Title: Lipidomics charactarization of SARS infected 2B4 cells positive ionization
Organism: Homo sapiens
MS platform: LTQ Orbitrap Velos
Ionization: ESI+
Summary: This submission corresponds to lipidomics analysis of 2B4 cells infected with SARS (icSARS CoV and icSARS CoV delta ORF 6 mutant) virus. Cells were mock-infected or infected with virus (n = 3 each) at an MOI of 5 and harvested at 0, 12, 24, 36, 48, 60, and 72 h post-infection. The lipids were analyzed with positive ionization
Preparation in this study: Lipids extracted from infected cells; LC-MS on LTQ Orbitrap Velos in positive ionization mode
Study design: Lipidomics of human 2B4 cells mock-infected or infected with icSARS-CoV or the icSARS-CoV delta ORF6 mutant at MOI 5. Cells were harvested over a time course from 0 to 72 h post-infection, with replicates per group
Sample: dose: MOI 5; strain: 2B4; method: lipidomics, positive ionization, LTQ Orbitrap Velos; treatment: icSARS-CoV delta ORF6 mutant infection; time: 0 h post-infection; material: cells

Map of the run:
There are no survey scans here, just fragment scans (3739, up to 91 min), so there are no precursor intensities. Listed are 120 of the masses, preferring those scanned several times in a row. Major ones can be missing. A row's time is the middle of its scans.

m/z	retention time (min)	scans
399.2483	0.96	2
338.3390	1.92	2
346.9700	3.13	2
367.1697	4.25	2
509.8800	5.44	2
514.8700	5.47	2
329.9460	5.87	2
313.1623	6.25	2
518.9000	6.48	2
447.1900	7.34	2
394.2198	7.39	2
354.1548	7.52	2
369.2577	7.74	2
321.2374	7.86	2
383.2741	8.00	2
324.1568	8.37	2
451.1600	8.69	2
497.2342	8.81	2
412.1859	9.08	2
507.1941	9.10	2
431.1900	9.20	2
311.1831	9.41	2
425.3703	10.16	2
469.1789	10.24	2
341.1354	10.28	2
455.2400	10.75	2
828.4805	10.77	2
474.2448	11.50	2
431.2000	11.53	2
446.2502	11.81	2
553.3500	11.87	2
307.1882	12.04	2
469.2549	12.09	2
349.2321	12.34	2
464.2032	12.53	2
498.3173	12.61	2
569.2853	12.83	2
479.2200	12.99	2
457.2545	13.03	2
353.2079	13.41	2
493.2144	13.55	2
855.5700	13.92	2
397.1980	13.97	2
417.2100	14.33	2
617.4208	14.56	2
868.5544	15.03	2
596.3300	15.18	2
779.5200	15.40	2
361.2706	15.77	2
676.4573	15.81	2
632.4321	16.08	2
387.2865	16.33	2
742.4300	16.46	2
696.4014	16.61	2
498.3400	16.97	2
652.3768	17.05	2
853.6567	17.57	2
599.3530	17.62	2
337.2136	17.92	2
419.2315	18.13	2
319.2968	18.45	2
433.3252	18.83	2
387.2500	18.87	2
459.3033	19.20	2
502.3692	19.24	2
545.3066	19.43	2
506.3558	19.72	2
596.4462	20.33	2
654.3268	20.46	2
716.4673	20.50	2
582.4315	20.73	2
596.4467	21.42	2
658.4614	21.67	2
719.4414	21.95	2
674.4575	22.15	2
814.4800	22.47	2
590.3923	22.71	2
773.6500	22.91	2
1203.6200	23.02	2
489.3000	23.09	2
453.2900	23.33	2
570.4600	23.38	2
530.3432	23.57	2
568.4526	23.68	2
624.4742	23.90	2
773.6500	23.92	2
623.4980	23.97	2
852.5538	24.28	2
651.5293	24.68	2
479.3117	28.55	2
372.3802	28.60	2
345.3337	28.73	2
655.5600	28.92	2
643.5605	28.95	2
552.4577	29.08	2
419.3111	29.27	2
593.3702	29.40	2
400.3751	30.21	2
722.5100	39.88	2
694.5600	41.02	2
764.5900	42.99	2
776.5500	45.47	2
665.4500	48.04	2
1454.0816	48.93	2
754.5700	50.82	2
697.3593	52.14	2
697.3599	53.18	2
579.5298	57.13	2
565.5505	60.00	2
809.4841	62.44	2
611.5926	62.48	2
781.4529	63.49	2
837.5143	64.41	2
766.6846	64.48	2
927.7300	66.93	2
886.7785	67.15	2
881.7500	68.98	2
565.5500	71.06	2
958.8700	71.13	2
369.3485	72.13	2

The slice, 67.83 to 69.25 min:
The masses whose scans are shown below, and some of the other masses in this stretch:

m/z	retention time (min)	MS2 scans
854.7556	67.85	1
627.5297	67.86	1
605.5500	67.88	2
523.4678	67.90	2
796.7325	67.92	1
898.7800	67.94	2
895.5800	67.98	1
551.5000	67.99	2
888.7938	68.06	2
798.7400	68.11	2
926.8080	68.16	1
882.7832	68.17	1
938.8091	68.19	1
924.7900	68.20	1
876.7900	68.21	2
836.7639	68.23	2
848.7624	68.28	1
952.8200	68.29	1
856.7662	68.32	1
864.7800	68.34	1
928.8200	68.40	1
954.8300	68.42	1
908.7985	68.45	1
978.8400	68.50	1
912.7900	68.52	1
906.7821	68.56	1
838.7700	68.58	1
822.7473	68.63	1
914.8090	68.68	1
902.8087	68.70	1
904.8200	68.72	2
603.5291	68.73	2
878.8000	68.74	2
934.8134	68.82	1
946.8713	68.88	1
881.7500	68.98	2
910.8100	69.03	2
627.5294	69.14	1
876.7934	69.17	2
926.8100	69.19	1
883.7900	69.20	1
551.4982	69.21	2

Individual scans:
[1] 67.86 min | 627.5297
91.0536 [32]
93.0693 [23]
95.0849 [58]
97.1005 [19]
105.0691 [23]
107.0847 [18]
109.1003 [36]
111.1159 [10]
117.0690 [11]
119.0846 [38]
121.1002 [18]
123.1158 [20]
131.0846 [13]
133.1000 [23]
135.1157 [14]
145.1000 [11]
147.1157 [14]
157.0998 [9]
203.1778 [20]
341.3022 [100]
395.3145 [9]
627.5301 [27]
Likely formula C41H72O5 ([M+H-H2O]+, ion C41H71O4+). Class: Glycerolipids.
Peak formulas, by exact mass:
m/z 627.5301 C41H71O4+ precursor
m/z 341.3022 C21H41O3+
m/z 203.1778 C15H23+
m/z 157.0998 C12H13+
m/z 147.1157 C11H15+
m/z 145.1000 C11H13+
m/z 135.1157 C10H15+
m/z 133.1000 C10H13+
m/z 131.0846 C10H11+
m/z 123.1158 C9H15+
m/z 121.1002 C9H13+
m/z 119.0846 C9H11+
m/z 117.0690 C9H9+
m/z 111.1159 C8H15+
m/z 109.1003 C8H13+
m/z 107.0847 C8H11+
m/z 105.0691 C8H9+
m/z 97.1005 C7H13+
m/z 95.0849 C7H11+
m/z 93.0693 C7H9+
m/z 91.0536 C7H7+

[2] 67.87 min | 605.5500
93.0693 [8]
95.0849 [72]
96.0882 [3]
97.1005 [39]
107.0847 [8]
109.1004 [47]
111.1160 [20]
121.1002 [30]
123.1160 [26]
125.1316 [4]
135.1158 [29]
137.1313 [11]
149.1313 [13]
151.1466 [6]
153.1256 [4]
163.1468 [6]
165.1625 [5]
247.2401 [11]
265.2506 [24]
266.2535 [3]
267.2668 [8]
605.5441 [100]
By mass alone: 165.1625 C12H21+, 163.1468 C12H19+, 151.1466 C11H19+, 149.1313 C11H17+, 137.1313 C10H17+, 135.1158 C10H15+, 125.1316 C9H17+, 123.1160 C9H15+, 121.1002 C9H13+, 111.1160 C8H15+, 109.1004 C8H13+, 107.0847 C8H11+, 97.1005 C7H13+, 95.0849 C7H11+, 93.0693 C7H9+. No formula scored well. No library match.

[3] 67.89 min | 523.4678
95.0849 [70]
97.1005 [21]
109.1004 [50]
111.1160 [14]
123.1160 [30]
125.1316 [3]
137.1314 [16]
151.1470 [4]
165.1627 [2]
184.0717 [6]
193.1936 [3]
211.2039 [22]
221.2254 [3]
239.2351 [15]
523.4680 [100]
Composition C33H63O4+; not identified further. Class: Glycerolipids.
Peak formulas, by exact mass:
m/z 523.4680 C33H63O4+ precursor
m/z 239.2351 C16H31O+
m/z 221.2254 C16H29+
m/z 211.2039 C14H27O+
m/z 193.1936 C14H25+
m/z 151.1470 C11H19+
m/z 137.1314 C10H17+
m/z 125.1316 C9H17+
m/z 123.1160 C9H15+
m/z 111.1160 C8H15+
m/z 109.1004 C8H13+
m/z 97.1005 C7H13+
m/z 95.0849 C7H11+

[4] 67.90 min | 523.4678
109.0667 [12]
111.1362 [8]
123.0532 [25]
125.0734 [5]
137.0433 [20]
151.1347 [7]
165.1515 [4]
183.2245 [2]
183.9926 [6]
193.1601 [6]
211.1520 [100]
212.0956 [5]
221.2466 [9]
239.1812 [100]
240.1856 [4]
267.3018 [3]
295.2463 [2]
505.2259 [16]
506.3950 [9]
Composition C33H63O4+; not identified further. A better scan would help confirm this.

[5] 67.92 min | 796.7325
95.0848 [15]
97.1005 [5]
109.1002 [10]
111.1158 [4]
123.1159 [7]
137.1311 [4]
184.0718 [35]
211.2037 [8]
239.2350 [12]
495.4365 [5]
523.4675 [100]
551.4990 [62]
Lipid: TG 46:0 (C49H94O6, [M+NH4]+). Sum composition; the individual chains are not resolved.
Peak formulas, by exact mass:
m/z 551.4990 C35H67O4+
m/z 523.4675 C33H63O4+
m/z 495.4365 C31H59O4+
m/z 239.2350 C16H31O+
m/z 211.2037 C14H27O+
m/z 137.1311 C10H17+
m/z 123.1159 C9H15+
m/z 109.1002 C8H13+
m/z 97.1005 C7H13+
m/z 95.0848 C7H11+

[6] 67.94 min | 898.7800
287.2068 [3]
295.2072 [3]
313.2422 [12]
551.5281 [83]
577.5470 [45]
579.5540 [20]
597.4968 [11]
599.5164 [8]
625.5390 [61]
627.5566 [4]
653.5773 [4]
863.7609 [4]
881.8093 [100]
Tentative composition C57H104NO6+. A better scan would help confirm this.

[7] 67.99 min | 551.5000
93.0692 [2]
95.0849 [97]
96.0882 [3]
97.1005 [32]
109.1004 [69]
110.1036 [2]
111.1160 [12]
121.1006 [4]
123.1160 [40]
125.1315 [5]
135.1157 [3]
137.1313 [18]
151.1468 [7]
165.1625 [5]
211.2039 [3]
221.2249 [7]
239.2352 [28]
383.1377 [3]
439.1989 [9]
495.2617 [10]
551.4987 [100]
Composition C35H67O4+; not identified further. Class: Glycerolipids.
Peak formulas, by exact mass:
m/z 551.4987 C35H67O4+ precursor
m/z 239.2352 C16H31O+
m/z 221.2249 C16H29+
m/z 165.1625 C12H21+
m/z 151.1468 C11H19+
m/z 137.1313 C10H17+
m/z 125.1315 C9H17+
m/z 123.1160 C9H15+
m/z 111.1160 C8H15+
m/z 109.1004 C8H13+
m/z 97.1005 C7H13+
m/z 95.0849 C7H11+

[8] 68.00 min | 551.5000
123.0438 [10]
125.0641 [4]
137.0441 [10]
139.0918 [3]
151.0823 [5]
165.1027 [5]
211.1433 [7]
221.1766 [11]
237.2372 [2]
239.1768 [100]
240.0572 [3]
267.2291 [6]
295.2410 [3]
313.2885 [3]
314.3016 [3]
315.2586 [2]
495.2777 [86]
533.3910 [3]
Composition C35H67O4+; not identified further. Class: Glycerolipids. A better scan would help confirm this.
Peak formulas, by exact mass:
m/z 267.2291 C17H31O2+
m/z 239.1768 C18H23+
m/z 123.0438 C7H7O2+

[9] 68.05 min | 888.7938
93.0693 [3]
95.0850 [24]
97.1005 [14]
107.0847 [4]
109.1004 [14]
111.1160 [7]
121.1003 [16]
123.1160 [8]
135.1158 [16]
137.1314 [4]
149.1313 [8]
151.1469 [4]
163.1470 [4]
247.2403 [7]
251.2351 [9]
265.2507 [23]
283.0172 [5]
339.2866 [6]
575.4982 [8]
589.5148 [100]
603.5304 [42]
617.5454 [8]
triacylglycerol; TG 53:3; C56H102O6; [M+NH4]+. Only the total of carbons and double bonds is known.
Peak formulas, by exact mass:
m/z 617.5454 C40H73O4+
m/z 603.5304 C39H71O4+
m/z 589.5148 C38H69O4+
m/z 575.4982 C37H67O4+
m/z 339.2866 C21H39O3+
m/z 265.2507 C18H33O+
m/z 251.2351 C17H31O+
m/z 247.2403 C18H31+
m/z 149.1313 C11H17+
m/z 137.1314 C10H17+
m/z 135.1158 C10H15+
m/z 123.1160 C9H15+
m/z 121.1003 C9H13+
m/z 111.1160 C8H15+
m/z 109.1004 C8H13+
m/z 107.0847 C8H11+
m/z 97.1005 C7H13+
m/z 95.0850 C7H11+

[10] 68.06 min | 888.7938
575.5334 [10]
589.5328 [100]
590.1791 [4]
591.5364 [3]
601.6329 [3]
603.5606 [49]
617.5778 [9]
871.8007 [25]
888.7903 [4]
Tentative composition C56H106NO6+.

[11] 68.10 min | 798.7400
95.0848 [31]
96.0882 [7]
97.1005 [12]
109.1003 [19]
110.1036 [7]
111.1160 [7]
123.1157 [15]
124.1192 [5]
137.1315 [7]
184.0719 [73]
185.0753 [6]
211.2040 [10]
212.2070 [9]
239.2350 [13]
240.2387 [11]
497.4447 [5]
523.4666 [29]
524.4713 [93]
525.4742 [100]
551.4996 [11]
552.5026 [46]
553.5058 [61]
By mass alone: 137.1315 C10H17+, 123.1157 C9H15+, 111.1160 C8H15+, 109.1003 C8H13+, 97.1005 C7H13+, 95.0848 C7H11+. No formula scored well. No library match.

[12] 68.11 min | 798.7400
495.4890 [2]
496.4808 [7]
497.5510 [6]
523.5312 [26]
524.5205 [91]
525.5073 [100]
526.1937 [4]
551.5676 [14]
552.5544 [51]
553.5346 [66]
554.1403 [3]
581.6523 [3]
Tentative composition C49H98NO6+. The selected precursor is its M+2 isotope peak.

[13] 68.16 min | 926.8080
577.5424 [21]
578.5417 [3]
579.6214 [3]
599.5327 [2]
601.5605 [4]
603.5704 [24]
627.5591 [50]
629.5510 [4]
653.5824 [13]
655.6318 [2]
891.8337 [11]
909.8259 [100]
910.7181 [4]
Tentative composition C59H108NO6+. A better scan would help confirm this. Some main peaks are unassigned, so the spectrum may be mixed.

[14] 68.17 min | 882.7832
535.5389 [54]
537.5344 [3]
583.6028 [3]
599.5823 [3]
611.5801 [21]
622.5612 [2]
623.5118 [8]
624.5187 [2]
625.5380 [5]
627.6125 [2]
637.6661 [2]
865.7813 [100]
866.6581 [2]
Tentative composition C57H104NO5+. A better scan would help confirm this.
Peak formulas, by exact mass:
m/z 865.7813 C57H103NO4+•
m/z 535.5389 C36H71O2+

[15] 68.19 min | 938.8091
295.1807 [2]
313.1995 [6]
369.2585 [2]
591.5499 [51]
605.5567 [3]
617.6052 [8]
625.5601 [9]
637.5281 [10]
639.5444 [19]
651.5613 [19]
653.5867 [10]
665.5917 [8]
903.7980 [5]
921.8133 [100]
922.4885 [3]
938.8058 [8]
Tentative composition C60H108NO6+.

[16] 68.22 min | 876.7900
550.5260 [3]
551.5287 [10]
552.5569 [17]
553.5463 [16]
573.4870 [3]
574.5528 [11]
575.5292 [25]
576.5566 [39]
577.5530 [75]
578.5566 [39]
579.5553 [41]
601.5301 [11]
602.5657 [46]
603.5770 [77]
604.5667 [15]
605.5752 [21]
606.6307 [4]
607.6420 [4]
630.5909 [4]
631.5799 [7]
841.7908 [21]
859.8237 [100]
Composition C55H106NO6+; not identified further. A better scan would help confirm this.

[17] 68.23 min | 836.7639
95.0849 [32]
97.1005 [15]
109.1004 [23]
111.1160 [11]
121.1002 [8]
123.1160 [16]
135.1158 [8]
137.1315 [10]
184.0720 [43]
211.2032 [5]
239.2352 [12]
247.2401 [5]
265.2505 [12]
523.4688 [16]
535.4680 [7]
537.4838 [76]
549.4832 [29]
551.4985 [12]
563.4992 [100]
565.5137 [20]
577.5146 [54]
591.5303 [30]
Lipid: TG 49:1 (C52H98O6, [M+NH4]+).
Peak formulas, by exact mass:
m/z 591.5303 C38H71O4+
m/z 577.5146 C37H69O4+
m/z 565.5137 C36H69O4+
m/z 563.4992 C36H67O4+
m/z 551.4985 C35H67O4+
m/z 549.4832 C35H65O4+
m/z 537.4838 C34H65O4+
m/z 535.4680 C34H63O4+
m/z 523.4688 C33H63O4+
m/z 265.2505 C18H33O+
m/z 247.2401 C18H31+
m/z 239.2352 C16H31O+
m/z 211.2032 C14H27O+
m/z 137.1315 C10H17+
m/z 135.1158 C10H15+
m/z 123.1160 C9H15+
m/z 121.1002 C9H13+
m/z 111.1160 C8H15+
m/z 109.1004 C8H13+
m/z 97.1005 C7H13+
m/z 95.0849 C7H11+

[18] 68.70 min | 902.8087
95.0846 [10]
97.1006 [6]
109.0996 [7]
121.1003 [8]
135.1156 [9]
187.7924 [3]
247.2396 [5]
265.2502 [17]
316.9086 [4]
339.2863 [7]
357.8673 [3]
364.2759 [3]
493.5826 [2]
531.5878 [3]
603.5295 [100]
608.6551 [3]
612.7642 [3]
triacylglycerol; TG 54:3; C57H104O6; [M+NH4]+. Only the total of carbons and double bonds is known.
Peak formulas, by exact mass:
m/z 603.5295 C39H71O4+
m/z 339.2863 C21H39O3+
m/z 265.2502 C18H33O+
m/z 247.2396 C18H31+
m/z 135.1156 C10H15+
m/z 121.1003 C9H13+
m/z 109.0996 C8H13+
m/z 97.1006 C7H13+
m/z 95.0846 C7H11+

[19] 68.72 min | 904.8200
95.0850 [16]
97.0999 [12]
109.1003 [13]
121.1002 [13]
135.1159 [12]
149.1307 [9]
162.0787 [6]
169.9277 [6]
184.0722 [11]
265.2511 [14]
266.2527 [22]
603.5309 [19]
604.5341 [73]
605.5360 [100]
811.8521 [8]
Tentative composition C57H108NO6+. The selected precursor is its M+2 isotope peak.

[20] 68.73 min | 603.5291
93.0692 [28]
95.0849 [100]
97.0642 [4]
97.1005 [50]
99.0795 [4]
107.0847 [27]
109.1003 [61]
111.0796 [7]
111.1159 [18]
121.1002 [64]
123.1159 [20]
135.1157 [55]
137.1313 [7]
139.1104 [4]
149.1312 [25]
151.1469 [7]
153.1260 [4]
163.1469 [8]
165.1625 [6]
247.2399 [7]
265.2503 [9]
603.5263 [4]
Composition C39H71O4+; not identified further. Class: Glycerolipids.
Peak formulas, by exact mass:
m/z 603.5263 C39H71O4+ precursor
m/z 265.2503 C18H33O+
m/z 247.2399 C18H31+
m/z 165.1625 C12H21+
m/z 163.1469 C12H19+
m/z 151.1469 C11H19+
m/z 149.1312 C11H17+
m/z 139.1104 C9H15O+
m/z 137.1313 C10H17+
m/z 135.1157 C10H15+
m/z 123.1159 C9H15+
m/z 121.1002 C9H13+
m/z 111.1159 C8H15+
m/z 111.0796 C7H11O+
m/z 109.1003 C8H13+
m/z 107.0847 C8H11+
m/z 97.1005 C7H13+
m/z 97.0642 C6H9O+
m/z 95.0849 C7H11+
m/z 93.0692 C7H9+

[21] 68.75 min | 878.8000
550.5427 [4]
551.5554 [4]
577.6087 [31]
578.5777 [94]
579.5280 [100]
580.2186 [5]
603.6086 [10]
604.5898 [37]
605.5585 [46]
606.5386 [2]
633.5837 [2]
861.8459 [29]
Tentative composition C55H106NO6+. The selected precursor is its M+2 isotope peak.

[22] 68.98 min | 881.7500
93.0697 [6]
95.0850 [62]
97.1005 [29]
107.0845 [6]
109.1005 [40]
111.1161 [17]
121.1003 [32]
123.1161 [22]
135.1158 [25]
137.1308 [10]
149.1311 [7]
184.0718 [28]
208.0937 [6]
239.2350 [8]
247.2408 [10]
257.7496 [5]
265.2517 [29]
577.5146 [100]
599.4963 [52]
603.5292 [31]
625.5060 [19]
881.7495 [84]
Likely formula C55H102O6 ([M+Na]+, ion C55H102NaO6+). Class: Glycerolipids.
Peak formulas, by exact mass:
m/z 881.7495 C55H102NaO6+ precursor
m/z 599.4963 C37H68NaO4+
m/z 265.2517 C18H33O+
m/z 247.2408 C18H31+
m/z 239.2350 C16H31O+
m/z 149.1311 C11H17+
m/z 137.1308 C10H17+
m/z 135.1158 C10H15+
m/z 123.1161 C9H15+
m/z 121.1003 C9H13+
m/z 111.1161 C8H15+
m/z 109.1005 C8H13+
m/z 107.0845 C8H11+
m/z 97.1005 C7H13+
m/z 95.0850 C7H11+
m/z 93.0697 C7H9+

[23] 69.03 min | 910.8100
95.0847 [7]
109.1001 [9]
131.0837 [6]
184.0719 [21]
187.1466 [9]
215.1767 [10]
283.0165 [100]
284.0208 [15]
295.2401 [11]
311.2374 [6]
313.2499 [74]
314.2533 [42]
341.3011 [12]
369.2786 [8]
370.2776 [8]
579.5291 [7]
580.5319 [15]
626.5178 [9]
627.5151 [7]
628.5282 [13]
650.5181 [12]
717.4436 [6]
By mass alone: 109.1001 C8H13+, 95.0847 C7H11+. No formula scored well. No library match.

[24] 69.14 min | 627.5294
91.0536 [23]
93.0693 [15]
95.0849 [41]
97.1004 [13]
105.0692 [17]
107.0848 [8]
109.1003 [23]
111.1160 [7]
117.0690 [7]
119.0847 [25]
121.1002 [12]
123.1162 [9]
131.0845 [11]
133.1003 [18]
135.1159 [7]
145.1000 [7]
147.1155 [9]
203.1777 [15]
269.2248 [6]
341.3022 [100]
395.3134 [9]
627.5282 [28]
Likely formula C41H72O5 ([M+H-H2O]+, ion C41H71O4+). Class: Glycerolipids.
Peak formulas, by exact mass:
m/z 627.5282 C41H71O4+ precursor
m/z 395.3134 C24H43O4+
m/z 341.3022 C21H41O3+
m/z 269.2248 C20H29+
m/z 203.1777 C15H23+
m/z 147.1155 C11H15+
m/z 145.1000 C11H13+
m/z 135.1159 C10H15+
m/z 133.1003 C10H13+
m/z 131.0845 C10H11+
m/z 123.1162 C9H15+
m/z 121.1002 C9H13+
m/z 119.0847 C9H11+
m/z 117.0690 C9H9+
m/z 111.1160 C8H15+
m/z 109.1003 C8H13+
m/z 107.0848 C8H11+
m/z 105.0692 C8H9+
m/z 97.1004 C7H13+
m/z 95.0849 C7H11+
m/z 93.0693 C7H9+
m/z 91.0536 C7H7+

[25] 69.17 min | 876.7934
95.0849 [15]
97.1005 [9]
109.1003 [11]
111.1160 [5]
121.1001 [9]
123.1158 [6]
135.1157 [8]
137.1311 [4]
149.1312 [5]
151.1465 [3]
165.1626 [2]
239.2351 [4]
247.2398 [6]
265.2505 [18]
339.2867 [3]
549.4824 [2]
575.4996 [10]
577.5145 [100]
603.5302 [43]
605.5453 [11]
triacylglycerol; TG 52:2; C55H102O6; [M+NH4]+. Only the total of carbons and double bonds is known.
Peak formulas, by exact mass:
m/z 605.5453 C39H73O4+
m/z 603.5302 C39H71O4+
m/z 577.5145 C37H69O4+
m/z 575.4996 C37H67O4+
m/z 265.2505 C18H33O+
m/z 247.2398 C18H31+
m/z 239.2351 C16H31O+
m/z 149.1312 C11H17+
m/z 135.1157 C10H15+
m/z 123.1158 C9H15+
m/z 121.1001 C9H13+
m/z 111.1160 C8H15+
m/z 109.1003 C8H13+
m/z 97.1005 C7H13+
m/z 95.0849 C7H11+

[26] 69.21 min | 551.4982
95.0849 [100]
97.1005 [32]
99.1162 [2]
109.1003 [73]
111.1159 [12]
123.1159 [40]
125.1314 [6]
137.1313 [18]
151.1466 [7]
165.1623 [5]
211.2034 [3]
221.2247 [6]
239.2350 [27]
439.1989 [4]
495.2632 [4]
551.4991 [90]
Composition C35H67O4+; not identified further. Class: Glycerolipids.
Peak formulas, by exact mass:
m/z 551.4991 C35H67O4+ precursor
m/z 239.2350 C16H31O+
m/z 221.2247 C16H29+
m/z 165.1623 C12H21+
m/z 151.1466 C11H19+
m/z 137.1313 C10H17+
m/z 125.1314 C9H17+
m/z 123.1159 C9H15+
m/z 111.1159 C8H15+
m/z 109.1003 C8H13+
m/z 97.1005 C7H13+
m/z 95.0849 C7H11+

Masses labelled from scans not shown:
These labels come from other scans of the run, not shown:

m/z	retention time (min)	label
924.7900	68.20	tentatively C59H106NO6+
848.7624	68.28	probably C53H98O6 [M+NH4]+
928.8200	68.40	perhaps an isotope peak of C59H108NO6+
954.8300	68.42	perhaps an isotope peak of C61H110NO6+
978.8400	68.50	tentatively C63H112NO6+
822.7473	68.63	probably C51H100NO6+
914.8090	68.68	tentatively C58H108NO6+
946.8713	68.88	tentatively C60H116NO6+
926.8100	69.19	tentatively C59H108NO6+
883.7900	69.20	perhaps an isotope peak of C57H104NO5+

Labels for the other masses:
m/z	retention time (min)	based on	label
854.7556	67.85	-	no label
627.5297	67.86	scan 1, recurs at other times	probably C41H72O5 [M+H-H2O]+ (perhaps background, or a peak's tail)
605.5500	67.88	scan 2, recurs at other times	no label (perhaps background, or a peak's tail)
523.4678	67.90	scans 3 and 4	C33H63O4+
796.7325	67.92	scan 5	TG 46:0, C49H94O6 [M+NH4]+
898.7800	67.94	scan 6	tentatively C57H104NO6+
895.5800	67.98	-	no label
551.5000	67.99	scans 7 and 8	C35H67O4+
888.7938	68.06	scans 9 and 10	TG 53:3, C56H102O6 [M+NH4]+
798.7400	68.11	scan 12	perhaps an isotope peak of C49H98NO6+
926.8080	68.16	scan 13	tentatively C59H108NO6+ (the spectrum may be mixed)
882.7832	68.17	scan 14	tentatively C57H104NO5+
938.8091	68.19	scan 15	tentatively C60H108NO6+
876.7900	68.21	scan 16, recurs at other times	probably C55H106NO6+ (perhaps background, or a peak's tail)
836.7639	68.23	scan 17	TG 49:1, C52H98O6 [M+NH4]+
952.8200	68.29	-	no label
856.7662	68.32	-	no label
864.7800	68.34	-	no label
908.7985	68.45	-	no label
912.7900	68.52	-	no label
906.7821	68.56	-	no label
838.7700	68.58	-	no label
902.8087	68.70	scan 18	TG 54:3, C57H104O6 [M+NH4]+
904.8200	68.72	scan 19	perhaps an isotope peak of C57H108NO6+
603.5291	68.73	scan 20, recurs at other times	C39H71O4+ (perhaps background, or a peak's tail)
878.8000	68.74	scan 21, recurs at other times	perhaps an isotope peak of C55H106NO6+ (perhaps background, or a peak's tail)
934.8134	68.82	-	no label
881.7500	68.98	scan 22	probably C55H102O6 [M+Na]+
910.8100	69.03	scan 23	no label
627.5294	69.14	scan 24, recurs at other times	probably C41H72O5 [M+H-H2O]+ (perhaps background, or a peak's tail)
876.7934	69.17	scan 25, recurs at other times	TG 52:2, C55H102O6 [M+NH4]+ (perhaps background, or a peak's tail)
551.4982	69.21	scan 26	C35H67O4+